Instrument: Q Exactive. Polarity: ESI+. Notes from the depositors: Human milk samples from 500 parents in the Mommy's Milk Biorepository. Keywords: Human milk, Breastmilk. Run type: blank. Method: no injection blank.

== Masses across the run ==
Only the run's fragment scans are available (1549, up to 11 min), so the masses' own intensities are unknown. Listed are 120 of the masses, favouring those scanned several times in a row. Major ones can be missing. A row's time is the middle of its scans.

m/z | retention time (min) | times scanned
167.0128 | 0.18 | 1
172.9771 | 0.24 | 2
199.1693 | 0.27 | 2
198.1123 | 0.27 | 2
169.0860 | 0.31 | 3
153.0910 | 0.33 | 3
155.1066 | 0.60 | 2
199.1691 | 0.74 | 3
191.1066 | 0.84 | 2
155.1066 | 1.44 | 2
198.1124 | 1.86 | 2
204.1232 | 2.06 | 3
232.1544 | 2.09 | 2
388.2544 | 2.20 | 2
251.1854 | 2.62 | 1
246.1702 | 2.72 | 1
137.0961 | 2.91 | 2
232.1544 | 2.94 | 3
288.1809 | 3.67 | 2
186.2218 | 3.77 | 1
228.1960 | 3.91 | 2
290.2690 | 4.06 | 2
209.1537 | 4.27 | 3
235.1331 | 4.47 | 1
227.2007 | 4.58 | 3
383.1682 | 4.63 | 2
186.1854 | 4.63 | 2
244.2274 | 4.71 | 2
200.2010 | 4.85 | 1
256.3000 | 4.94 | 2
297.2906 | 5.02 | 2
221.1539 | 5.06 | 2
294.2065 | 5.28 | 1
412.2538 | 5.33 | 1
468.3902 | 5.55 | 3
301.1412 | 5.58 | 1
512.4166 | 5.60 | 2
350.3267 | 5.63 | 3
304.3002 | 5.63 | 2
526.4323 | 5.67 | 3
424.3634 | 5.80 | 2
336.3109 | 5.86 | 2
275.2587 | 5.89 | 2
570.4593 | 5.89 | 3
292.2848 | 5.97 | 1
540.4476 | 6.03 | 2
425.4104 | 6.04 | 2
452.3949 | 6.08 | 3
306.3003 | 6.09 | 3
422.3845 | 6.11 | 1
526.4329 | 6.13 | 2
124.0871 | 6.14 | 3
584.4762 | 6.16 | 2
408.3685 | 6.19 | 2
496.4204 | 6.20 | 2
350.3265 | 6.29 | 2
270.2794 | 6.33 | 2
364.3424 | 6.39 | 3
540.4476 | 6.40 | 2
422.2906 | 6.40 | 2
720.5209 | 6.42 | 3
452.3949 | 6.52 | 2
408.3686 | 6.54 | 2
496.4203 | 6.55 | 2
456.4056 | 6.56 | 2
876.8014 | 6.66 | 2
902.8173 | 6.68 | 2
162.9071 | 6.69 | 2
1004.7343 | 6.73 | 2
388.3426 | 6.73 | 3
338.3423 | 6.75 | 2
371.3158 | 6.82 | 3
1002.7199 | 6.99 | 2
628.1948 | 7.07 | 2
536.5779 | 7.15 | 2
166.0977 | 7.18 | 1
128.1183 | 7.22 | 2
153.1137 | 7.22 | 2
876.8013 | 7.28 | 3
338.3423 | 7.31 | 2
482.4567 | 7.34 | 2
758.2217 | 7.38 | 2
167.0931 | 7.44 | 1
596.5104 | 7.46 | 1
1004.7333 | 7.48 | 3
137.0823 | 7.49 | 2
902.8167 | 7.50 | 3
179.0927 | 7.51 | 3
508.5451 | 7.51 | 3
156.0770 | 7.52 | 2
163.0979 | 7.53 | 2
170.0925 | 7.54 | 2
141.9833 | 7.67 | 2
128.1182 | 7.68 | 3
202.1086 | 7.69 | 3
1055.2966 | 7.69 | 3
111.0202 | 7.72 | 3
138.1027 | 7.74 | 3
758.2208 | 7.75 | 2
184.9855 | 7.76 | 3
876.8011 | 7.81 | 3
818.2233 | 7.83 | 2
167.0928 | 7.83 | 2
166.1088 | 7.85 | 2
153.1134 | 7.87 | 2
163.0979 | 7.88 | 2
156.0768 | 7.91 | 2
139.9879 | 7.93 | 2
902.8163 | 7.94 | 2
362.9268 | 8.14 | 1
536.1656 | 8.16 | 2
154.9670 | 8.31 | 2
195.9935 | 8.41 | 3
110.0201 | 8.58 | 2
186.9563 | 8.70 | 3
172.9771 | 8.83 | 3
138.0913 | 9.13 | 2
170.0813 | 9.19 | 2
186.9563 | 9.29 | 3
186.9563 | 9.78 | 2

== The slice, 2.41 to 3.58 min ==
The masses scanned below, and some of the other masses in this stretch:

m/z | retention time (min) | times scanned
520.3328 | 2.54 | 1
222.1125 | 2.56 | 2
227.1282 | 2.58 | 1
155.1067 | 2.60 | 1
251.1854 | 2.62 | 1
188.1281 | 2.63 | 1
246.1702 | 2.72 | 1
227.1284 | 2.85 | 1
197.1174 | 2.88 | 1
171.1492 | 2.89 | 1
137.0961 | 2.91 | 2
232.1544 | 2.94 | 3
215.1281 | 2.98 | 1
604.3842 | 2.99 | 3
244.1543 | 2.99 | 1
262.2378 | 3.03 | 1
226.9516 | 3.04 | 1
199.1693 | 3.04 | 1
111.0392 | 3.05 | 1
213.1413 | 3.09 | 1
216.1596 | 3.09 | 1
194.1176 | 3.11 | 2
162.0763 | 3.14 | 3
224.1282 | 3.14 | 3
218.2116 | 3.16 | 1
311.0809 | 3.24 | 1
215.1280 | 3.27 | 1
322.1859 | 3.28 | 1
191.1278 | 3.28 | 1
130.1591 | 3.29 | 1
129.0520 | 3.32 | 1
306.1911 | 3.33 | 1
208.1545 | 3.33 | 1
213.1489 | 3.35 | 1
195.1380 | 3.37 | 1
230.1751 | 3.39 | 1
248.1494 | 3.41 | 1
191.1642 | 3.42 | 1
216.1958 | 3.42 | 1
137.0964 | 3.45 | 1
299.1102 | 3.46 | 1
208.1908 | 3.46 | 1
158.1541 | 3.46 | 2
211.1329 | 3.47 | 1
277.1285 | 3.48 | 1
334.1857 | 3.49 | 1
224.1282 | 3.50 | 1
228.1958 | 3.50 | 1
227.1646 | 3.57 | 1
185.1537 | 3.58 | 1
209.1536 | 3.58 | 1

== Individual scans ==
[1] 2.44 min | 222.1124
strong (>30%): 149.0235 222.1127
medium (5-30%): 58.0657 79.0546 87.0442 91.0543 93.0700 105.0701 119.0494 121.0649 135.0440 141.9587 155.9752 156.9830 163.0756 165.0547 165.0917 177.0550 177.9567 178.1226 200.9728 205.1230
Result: Ion formula C12H16NO3+; adduct and structure open.
Peak formulas, by exact mass:
- 58.0657: C3H8N+
- 79.0546: C6H7+
- 87.0442: C4H7O2+
- 91.0543: C7H7+
- 93.0700: C7H9+
- 105.0701: C8H9+
- 119.0494: C8H7O+
- 121.0649: C8H9O+
- 135.0440: C8H7O2+ (C4H9NO lost)
- 149.0235: C8H5O3+ (C4H11N lost)
- 163.0756: C10H11O2+ (C2H5NO lost)
- 165.0547: C9H9O3+ (C3H7N lost)
- 165.0917: C10H13O2+ (C2H3NO lost)
- 177.0550: C10H9O3+ (C2H7N lost)
- 178.1226: C11H16NO+ (CO2 lost)
- 222.1127: precursor
Structure candidates for C12H16NO3 [M]+, most likely first:
- C[N+](C)(C)CC(=O)c1ccc(C(=O)O)cc1 (in silico) 10%
- [2-(1,3-benzodioxol-5-yl)-2-oxoethyl]-trimethylazanium, C[N+](C)(C)CC(=O)c1ccc2c(c1)OCO2 3%
- something else 87%

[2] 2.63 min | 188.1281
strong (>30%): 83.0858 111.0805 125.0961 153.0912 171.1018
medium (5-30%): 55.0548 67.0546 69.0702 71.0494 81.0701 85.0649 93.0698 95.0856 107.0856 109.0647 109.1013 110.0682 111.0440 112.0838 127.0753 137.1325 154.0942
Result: C9H18NO3+; most likely C9H14O3 as [M+NH4]+. No structure assigned. Likely class: Lactones.
Peak formulas, by exact mass:
- 55.0548: C4H7+
- 67.0546: C5H7+
- 69.0702: C5H9+
- 71.0494: C4H7O+
- 81.0701: C6H9+
- 83.0858: C6H11+
- 85.0649: C5H9O+
- 93.0698: C7H9+
- 95.0856: C7H11+ (C2H7NO3 lost)
- 107.0856: C8H11+
- 109.0647: C7H9O+
- 109.1013: C8H13+ (CH5NO3 lost)
- 111.0440: C6H7O2+
- 111.0805: C7H11O+ (C2H7NO2 lost)
- 125.0961: C8H13O+ (CH5NO2 lost)
- 127.0753: C7H11O2+ (C2H7NO lost)
- 153.0912: C9H13O2+ (H2O + NH3 lost)
- 171.1018: C9H15O3+ (NH3 lost)
Structure candidates for C9H14O3 [M+NH4]+, most likely first:
- 5-acetyl-4,4,5-trimethyloxolan-2-one, CC(=O)C1(C)OC(=O)CC1(C)C 6%
- 7-acetyl-7-methyloxepan-2-one, CC(=O)C1(C)CCCCC(=O)O1 4%
- something else 90%

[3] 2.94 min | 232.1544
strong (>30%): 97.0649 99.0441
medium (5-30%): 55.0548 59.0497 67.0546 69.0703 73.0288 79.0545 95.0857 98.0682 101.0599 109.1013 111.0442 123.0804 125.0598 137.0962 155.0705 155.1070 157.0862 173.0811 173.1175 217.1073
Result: Ion formula C11H22NO4+; adduct and structure open.
Peak formulas, by exact mass:
- 55.0548: C4H7+
- 59.0497: C3H7O+
- 67.0546: C5H7+
- 69.0703: C5H9+
- 73.0288: C3H5O2+
- 79.0545: C6H7+
- 95.0857: C7H11+
- 97.0649: C6H9O+
- 99.0441: C5H7O2+
- 101.0599: C5H9O2+
- 109.1013: C8H13+
- 111.0442: C6H7O2+
- 123.0804: C8H11O+
- 125.0598: C7H9O2+
- 137.0962: C9H13O+
- 155.0705: C8H11O3+
- 155.1070: C9H15O2+ (C2H7NO2 lost)
- 157.0862: C8H13O3+ (C3H9NO lost)
- 173.0811: C8H13O4+ (C3H9N lost)
- 173.1175: C9H17O3+ (C2H5NO lost)

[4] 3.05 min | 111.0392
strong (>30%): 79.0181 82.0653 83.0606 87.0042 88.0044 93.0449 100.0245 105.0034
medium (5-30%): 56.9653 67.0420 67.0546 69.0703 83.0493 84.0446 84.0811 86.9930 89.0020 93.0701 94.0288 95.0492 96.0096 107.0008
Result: No confident formula. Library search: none.

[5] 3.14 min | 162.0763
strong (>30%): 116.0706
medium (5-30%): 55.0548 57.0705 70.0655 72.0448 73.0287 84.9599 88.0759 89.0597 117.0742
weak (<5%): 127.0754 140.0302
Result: C6H12NO4+; most likely C6H11NO4 as [M+H]+. No structure assigned.
Peak formulas, by exact mass:
- 55.0548: C4H7+
- 57.0705: C4H9+
- 70.0655: C4H8N+ (C2H4O4 lost)
- 72.0448: C3H6NO+ (C3H6O3 lost)
- 73.0287: C3H5O2+ (C3H7NO2 lost)
- 88.0759: C4H10NO+ (C2H2O3 lost)
- 89.0597: C4H9O2+ (C2H3NO2 lost)
- 116.0706: C5H10NO2+ (CH2O2 lost)

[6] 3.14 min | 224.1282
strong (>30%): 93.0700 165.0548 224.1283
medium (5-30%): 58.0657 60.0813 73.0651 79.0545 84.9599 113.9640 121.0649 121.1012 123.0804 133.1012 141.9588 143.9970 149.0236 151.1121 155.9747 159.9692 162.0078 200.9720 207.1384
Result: Ion formula C12H18NO3+; adduct and structure open.
Peak formulas, by exact mass:
- 58.0657: C3H8N+
- 60.0813: C3H10N+
- 73.0651: C4H9O+
- 79.0545: C6H7+
- 93.0700: C7H9+
- 121.0649: C8H9O+
- 121.1012: C9H13+
- 123.0804: C8H11O+
- 133.1012: C10H13+ (C2H5NO3 lost)
- 151.1121: C10H15O+ (C2H3NO2 lost)
- 165.0548: C9H9O3+ (C3H9N lost)
- 224.1283: precursor

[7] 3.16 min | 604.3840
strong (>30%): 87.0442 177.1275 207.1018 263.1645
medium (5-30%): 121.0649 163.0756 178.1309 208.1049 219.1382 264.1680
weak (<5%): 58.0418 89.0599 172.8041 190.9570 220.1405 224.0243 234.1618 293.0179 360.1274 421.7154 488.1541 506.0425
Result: Likely Cc1cc(CCC(=O)OCCOCCOCCOC(=O)CCc2cc(C)c(O)c(C(C)(C)C)c2)cc(C(C)(C)C)c1O (C34H50O8, [M+NH4]+). Likely class: Benzene and substituted derivatives.
Peak formulas, by exact mass:
- 87.0442: C4H7O2+
- 121.0649: C8H9O+
- 163.0756: C10H11O2+
- 177.1275: C12H17O+ (*Cc1cc(C)c(O)c(C(C)(C)C)c1)
- 207.1018: C12H15O3+
- 219.1382: C14H19O2+ (*C(=O)CCc1cc(C)c(O)c(C(C)(C)C)c1)
- 263.1645: C16H23O3+ (*CCOC(=O)CCc1cc(C)c(O)c(C(C)(C)C)c1)
Structure candidates for C34H50O8 [M+NH4]+, most likely first:
- Cc1cc(CCC(=O)OCCOCCOCCOC(=O)CCc2cc(C)c(O)c(C(C)(C)C)c2)cc(C(C)(C)C)c1O 84%
- something else 16%

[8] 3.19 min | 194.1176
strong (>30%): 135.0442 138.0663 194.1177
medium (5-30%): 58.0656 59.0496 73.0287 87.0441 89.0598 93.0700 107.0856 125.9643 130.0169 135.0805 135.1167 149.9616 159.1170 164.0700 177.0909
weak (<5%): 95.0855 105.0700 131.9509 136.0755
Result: Ion formula C11H16NO2+; adduct and structure open.
Peak formulas, by exact mass:
- 58.0656: C3H8N+
- 59.0496: C3H7O+
- 73.0287: C3H5O2+
- 87.0441: C4H7O2+
- 93.0700: C7H9+
- 95.0855: C7H11+ (C4H5NO2 lost)
- 105.0700: C8H9+ (C3H7NO2 lost)
- 107.0856: C8H11+ (C3H5NO2 lost)
- 135.0442: C8H7O2+ (C3H9N lost)
- 135.0805: C9H11O+ (C2H5NO lost)
- 135.1167: C10H15+ (CHNO2 lost)
- 136.0755: C8H10NO+ (C3H6O lost)
- 164.0700: C9H10NO2+ (C2H6 lost)
- 177.0909: C11H13O2+ (NH3 lost)
- 194.1177: precursor
Structure candidates, most likely first:
- 1,3-Benzodioxolylbutanamine, CCC(N)Cc1ccc2c(c1)OCO2 as [M+H]+ 4%
- 3,4-Methylenedioxy-N-methylamphetamine (MDMA), CNC(C)Cc1ccc2c(c1)OCO2 as [M+H]+ 4%
- 2,6-dimethylchroman-4-one, Cc1ccc2c(c1)C(=O)CC(C)O2 as [M+NH4]+ 4%
- something else 88%

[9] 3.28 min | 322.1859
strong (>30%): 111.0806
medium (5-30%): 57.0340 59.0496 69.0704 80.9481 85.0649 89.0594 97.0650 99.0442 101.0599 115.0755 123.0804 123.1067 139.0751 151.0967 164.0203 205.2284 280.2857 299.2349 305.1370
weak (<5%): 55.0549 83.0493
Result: C14H28NO7+; most likely C14H24O7 as [M+NH4]+. No structure assigned.
Peak formulas, by exact mass:
- 55.0549: C4H7+
- 57.0340: C3H5O+
- 59.0496: C3H7O+
- 69.0704: C5H9+
- 83.0493: C5H7O+
- 85.0649: C5H9O+
- 89.0594: C4H9O2+
- 97.0650: C6H9O+
- 99.0442: C5H7O2+
- 101.0599: C5H9O2+
- 111.0806: C7H11O+
- 115.0755: C6H11O2+
- 123.0804: C8H11O+
- 139.0751: C8H11O2+
- 151.0967: C6H15O4+

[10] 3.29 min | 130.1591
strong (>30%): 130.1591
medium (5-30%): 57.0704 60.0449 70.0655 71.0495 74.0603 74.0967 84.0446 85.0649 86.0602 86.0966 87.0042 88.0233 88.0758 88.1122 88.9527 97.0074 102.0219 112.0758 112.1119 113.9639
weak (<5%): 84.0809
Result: Ion formula probably C8H20N+.

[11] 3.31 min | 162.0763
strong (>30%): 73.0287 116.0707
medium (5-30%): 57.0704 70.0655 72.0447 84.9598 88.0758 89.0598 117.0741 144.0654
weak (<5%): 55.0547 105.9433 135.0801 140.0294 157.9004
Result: C6H12NO4+; most likely C6H11NO4 as [M+H]+. No structure assigned. Likely class: Carboxylic acids and derivatives.
Peak formulas, by exact mass:
- 57.0704: C4H9+
- 70.0655: C4H8N+ (C2H4O4 lost)
- 72.0447: C3H6NO+ (C3H6O3 lost)
- 73.0287: C3H5O2+ (C3H7NO2 lost)
- 88.0758: C4H10NO+ (C2H2O3 lost)
- 89.0598: C4H9O2+ (C2H3NO2 lost)
- 116.0707: C5H10NO2+ (CH2O2 lost)
- 144.0654: C6H10NO3+ (H2O lost)

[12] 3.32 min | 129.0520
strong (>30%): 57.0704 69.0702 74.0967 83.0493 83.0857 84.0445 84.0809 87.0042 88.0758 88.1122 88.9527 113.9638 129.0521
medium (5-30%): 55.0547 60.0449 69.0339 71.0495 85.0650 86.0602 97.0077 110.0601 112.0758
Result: Neutral losses: C3H6 to 87.0042. Fragments with one fitting formula: 84.0445 C4H6NO+, 60.0449 C2H6NO+, 57.0704 C4H9+. Often a marker: 84.0445 (glutamate or glutamine fragment); isomers are possible. No confident formula. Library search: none.

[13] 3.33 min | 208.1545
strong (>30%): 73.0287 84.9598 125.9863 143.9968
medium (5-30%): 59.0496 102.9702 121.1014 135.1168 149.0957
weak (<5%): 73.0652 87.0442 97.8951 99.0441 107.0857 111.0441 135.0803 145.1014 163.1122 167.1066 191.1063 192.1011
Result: Ion formula C9H22NO4+; adduct and structure open. This ion alone may not settle the call. Much of the strong signal is not assigned to this ion.

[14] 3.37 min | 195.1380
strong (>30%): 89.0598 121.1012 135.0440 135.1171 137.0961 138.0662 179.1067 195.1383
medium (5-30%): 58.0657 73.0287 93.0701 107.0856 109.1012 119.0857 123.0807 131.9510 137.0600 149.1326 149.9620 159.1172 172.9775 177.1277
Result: C12H19O2+; most likely C12H18O2 as [M+H]+. No structure assigned.
Peak formulas, by exact mass:
- 73.0287: C3H5O2+
- 93.0701: C7H9+
- 107.0856: C8H11+ (C4H8O2 lost)
- 109.1012: C8H13+ (C4H6O2 lost)
- 119.0857: C9H11+ (C3H8O2 lost)
- 121.1012: C9H13+ (C3H6O2 lost)
- 123.0807: C8H11O+ (C4H8O lost)
- 135.1171: C10H15+ (C2H4O2 lost)
- 137.0600: C8H9O2+ (C4H10 lost)
- 137.0961: C9H13O+ (C3H6O lost)
- 149.1326: C11H17+ (CH2O2 lost)
- 159.1172: C12H15+ (2 H2O lost)
- 177.1277: C12H17O+ (H2O lost)
- 179.1067: C11H15O2+ (CH4 lost)
- 195.1383: precursor

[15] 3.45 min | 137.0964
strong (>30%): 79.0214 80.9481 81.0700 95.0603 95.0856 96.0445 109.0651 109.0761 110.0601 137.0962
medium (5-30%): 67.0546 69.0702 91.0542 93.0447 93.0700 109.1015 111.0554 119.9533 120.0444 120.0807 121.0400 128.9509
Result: Neutral losses: CO to 109.1015, C2H4 to 109.0651, C2H2O to 95.0856, C2H6O to 91.0542. Fragments with one fitting formula: 109.1015 C8H13+, 109.0761 C6H9N2+, 109.0651 C7H9O+, 95.0856 C7H11+, 95.0603 C5H7N2+, 93.0700 C7H9+, 93.0447 C5H5N2+, 91.0542 C7H7+, 81.0700 C6H9+, 69.0702 C5H9+, 67.0546 C5H7+. Often a marker: 91.0542 (benzyl or tropylium); isomers are possible. No confident formula. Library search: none.

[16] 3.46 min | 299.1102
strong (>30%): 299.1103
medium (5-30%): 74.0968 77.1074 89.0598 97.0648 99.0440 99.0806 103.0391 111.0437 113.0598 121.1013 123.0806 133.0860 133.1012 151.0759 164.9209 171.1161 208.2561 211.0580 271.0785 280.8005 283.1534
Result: Ion formula probably C12H20NaO7+.
Peak formulas, by exact mass:
- 89.0598: C4H9O2+
- 97.0648: C6H9O+
- 99.0440: C5H7O2+
- 99.0806: C6H11O+
- 103.0391: C4H7O3+
- 111.0437: C6H7O2+
- 113.0598: C6H9O2+
- 121.1013: C9H13+
- 123.0806: C8H11O+
- 133.0860: C6H13O3+
- 133.1012: C10H13+
- 151.0759: C9H11O2+
- 211.0580: C8H12NaO5+ (C4H8O2 lost)
- 271.0785: C10H16NaO7+ (C2H4 lost)
- 299.1103: precursor
Structure candidates for C12H20O7 [M+Na]+, most likely first:
- Triethyl citrate, CCOC(=O)CC(O)(CC(=O)OCC)C(=O)OCC 34%
- something else 66%

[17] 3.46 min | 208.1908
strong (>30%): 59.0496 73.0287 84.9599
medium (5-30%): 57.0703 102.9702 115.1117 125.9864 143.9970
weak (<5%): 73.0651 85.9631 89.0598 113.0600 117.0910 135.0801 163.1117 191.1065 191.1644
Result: C10H26NO3+; most likely C10H22O3 as [M+NH4]+. No structure assigned.
Peak formulas, by exact mass:
- 57.0703: C4H9+
- 59.0496: C3H7O+
- 73.0287: C3H5O2+
- 89.0598: C4H9O2+
- 115.1117: C7H15O+
- 191.1644: C10H23O3+ (NH3 lost)
Structure candidates for C10H22O3 [M+NH4]+, most likely first:
- 1-(1-butoxypropan-2-yloxy)propan-2-ol, CCCCOCC(C)OCC(C)O 13%
- CCCCOCCCOCCOC (in silico) 13%
- something else 74%

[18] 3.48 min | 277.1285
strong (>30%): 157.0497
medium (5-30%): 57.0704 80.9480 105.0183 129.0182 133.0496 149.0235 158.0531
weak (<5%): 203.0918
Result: Likely Triethyl citrate, CCOC(=O)CC(O)(CC(=O)OCC)C(=O)OCC (C12H20O7, [M+H]+).
Peak formulas, by exact mass:
- 57.0704: C4H9+
- 105.0183: C3H5O4+
- 129.0182: C5H5O4+
- 133.0496: C5H9O4+
- 149.0235: C8H5O3+
- 157.0497: C7H9O4+
Structure candidates for C12H20O7 [M+H]+, most likely first:
- Triethyl citrate, CCOC(=O)CC(O)(CC(=O)OCC)C(=O)OCC 90%
- something else 10%

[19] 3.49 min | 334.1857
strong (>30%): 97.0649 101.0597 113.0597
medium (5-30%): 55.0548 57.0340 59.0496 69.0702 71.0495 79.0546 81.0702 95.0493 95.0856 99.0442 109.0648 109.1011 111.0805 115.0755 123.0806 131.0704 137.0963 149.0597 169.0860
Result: C15H28NO7+; most likely C15H24O7 as [M+NH4]+. No structure assigned.
Peak formulas, by exact mass:
- 55.0548: C4H7+
- 57.0340: C3H5O+
- 59.0496: C3H7O+
- 69.0702: C5H9+
- 71.0495: C4H7O+
- 79.0546: C6H7+
- 81.0702: C6H9+
- 95.0493: C6H7O+
- 95.0856: C7H11+
- 97.0649: C6H9O+
- 99.0442: C5H7O2+
- 101.0597: C5H9O2+
- 109.0648: C7H9O+
- 109.1011: C8H13+
- 111.0805: C7H11O+
- 113.0597: C6H9O2+
- 115.0755: C6H11O2+
- 123.0806: C8H11O+
- 131.0704: C6H11O3+
- 137.0963: C9H13O+
- 149.0597: C9H9O2+
- 169.0860: C9H13O3+
Structure candidates for C15H24O7 [M+NH4]+, most likely first:
- CC1(C)OCC(C2OC(C)(C)OC2C2OC(C)(C)OC2=O)O1 11%
- something else 89%

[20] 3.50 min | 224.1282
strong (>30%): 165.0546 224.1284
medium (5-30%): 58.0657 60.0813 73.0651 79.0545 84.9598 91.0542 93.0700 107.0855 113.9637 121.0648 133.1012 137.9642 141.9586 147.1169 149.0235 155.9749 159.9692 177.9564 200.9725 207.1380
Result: Ion formula C12H18NO3+; adduct and structure open.
Peak formulas, by exact mass:
- 58.0657: C3H8N+
- 60.0813: C3H10N+
- 73.0651: C4H9O+
- 79.0545: C6H7+
- 91.0542: C7H7+
- 93.0700: C7H9+
- 107.0855: C8H11+
- 121.0648: C8H9O+
- 133.1012: C10H13+ (C2H5NO3 lost)
- 147.1169: C11H15+ (CH3NO3 lost)
- 165.0546: C9H9O3+ (C3H9N lost)
- 224.1284: precursor

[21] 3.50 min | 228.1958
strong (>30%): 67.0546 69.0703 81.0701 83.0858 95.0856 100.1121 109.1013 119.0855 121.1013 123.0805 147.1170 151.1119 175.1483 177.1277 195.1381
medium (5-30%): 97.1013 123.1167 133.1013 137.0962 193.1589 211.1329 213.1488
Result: Ion formula C13H26NO2+; adduct and structure open.
Peak formulas, by exact mass:
- 67.0546: C5H7+
- 69.0703: C5H9+
- 81.0701: C6H9+
- 83.0858: C6H11+
- 95.0856: C7H11+
- 97.1013: C7H13+
- 109.1013: C8H13+
- 119.0855: C9H11+
- 121.1013: C9H13+
- 123.0805: C8H11O+
- 123.1167: C9H15+
- 133.1013: C10H13+
- 147.1170: C11H15+
- 151.1119: C10H15O+
- 175.1483: C13H19+ (2 H2O + NH3 lost)
- 193.1589: C13H21O+ (H2O + NH3 lost)

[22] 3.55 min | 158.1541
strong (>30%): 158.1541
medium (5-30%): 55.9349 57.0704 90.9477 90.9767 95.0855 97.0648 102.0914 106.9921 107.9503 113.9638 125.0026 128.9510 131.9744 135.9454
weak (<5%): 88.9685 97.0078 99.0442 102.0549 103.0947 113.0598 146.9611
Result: Ion formula C9H20NO+; adduct and structure open. A better scan would help confirm this.

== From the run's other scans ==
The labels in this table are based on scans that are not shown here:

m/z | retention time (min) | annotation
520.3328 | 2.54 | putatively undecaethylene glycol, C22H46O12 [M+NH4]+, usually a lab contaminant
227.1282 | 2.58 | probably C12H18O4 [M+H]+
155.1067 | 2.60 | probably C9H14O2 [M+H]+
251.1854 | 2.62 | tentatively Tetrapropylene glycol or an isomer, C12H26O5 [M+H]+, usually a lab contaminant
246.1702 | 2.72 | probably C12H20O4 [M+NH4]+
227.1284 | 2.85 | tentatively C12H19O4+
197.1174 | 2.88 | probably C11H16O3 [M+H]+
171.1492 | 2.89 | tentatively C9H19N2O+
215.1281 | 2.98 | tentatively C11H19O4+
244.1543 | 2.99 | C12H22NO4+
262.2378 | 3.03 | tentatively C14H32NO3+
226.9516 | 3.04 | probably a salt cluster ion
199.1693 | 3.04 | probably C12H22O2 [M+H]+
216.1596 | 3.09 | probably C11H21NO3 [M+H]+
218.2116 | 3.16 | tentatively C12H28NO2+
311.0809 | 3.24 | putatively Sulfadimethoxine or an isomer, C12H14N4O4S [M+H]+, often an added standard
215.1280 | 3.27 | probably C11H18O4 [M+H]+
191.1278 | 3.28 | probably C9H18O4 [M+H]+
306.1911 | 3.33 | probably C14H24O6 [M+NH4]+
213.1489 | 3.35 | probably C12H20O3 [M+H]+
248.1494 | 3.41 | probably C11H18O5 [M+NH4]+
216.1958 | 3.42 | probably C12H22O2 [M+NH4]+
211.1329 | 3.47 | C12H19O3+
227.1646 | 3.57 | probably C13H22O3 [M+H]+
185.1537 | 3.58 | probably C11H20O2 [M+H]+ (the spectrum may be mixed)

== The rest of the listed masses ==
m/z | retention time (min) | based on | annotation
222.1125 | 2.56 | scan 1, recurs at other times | C12H16NO3+ (perhaps background, or a peak's tail)
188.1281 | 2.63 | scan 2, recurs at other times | probably C9H14O3 [M+NH4]+ (perhaps background, or a peak's tail)
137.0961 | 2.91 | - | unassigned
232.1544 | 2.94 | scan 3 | C11H22NO4+
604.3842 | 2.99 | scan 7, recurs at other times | likely Cc1cc(CCC(=O)OCCOCCOCCOC(=O)CCc2cc(C)c(O)c(C(C)(C)C)c2)cc(C(C)(C)C)c1O, C34H50O8 [M+NH4]+, usually a lab contaminant (perhaps background, or a peak's tail)
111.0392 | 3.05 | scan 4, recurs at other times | unassigned (perhaps background, or a peak's tail)
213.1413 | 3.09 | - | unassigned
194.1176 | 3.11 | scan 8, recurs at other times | C11H16NO2+ (perhaps background, or a peak's tail)
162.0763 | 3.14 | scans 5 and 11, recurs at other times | probably C6H11NO4 [M+H]+ (perhaps background, or a peak's tail)
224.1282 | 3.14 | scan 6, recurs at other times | C12H18NO3+ (perhaps background, or a peak's tail)
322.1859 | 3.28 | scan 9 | probably C14H24O7 [M+NH4]+
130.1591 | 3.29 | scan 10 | tentatively C8H20N+
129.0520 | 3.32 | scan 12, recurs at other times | unassigned (perhaps background, or a peak's tail)
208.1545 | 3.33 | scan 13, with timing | probably [M+NH4]+ of the molecule that gives 191.1278 (C9H18O4)
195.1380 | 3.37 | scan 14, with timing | probably [M+H-H2O]+ of the molecule that gives 213.1489 (C12H20O3)
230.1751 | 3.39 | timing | probably [M+NH4]+ of the molecule that gives 213.1489 (C12H20O3)
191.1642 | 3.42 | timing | probably [M+H]+ of the molecule that gives 208.1908 (C10H22O3)
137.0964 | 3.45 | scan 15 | unassigned
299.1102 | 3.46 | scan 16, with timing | probably [M+Na]+ of the molecule that gives 277.1285 (likely Triethyl citrate), usually a lab contaminant
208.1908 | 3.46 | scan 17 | probably C10H22O3 [M+NH4]+
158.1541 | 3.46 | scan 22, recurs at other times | probably C9H20NO+ (perhaps background, or a peak's tail)
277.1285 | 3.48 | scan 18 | likely Triethyl citrate, C12H20O7 [M+H]+, usually a lab contaminant
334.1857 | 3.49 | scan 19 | probably C15H24O7 [M+NH4]+
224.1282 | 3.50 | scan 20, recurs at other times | C12H18NO3+ (perhaps background, or a peak's tail)
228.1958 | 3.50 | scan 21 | C13H26NO2+
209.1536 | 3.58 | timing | probably [M+H-H2O]+ of the molecule that gives 227.1646 (C13H22O3)

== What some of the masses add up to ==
- At 3.28 min, 2 masses probably come from one molecule, C9H18O4: 191.1278 [M+H]+ and 208.1545 [M+NH4]+.
- At 3.35 min, 3 masses probably come from one molecule, C12H20O3: 213.1489 [M+H]+, 230.1751 [M+NH4]+ and 195.1380 [M+H-H2O]+.
- At 3.46 min, 2 masses probably come from one molecule, C10H22O3: 208.1908 [M+NH4]+ and 191.1642 [M+H]+.
- At 3.48 min, 2 masses probably come from one molecule, likely Triethyl citrate (C12H20O7), usually a lab contaminant: 277.1285 [M+H]+ and 299.1102 [M+Na]+.
- At 3.57 min, 2 masses probably come from one molecule, C13H22O3: 227.1646 [M+H]+ and 209.1536 [M+H-H2O]+.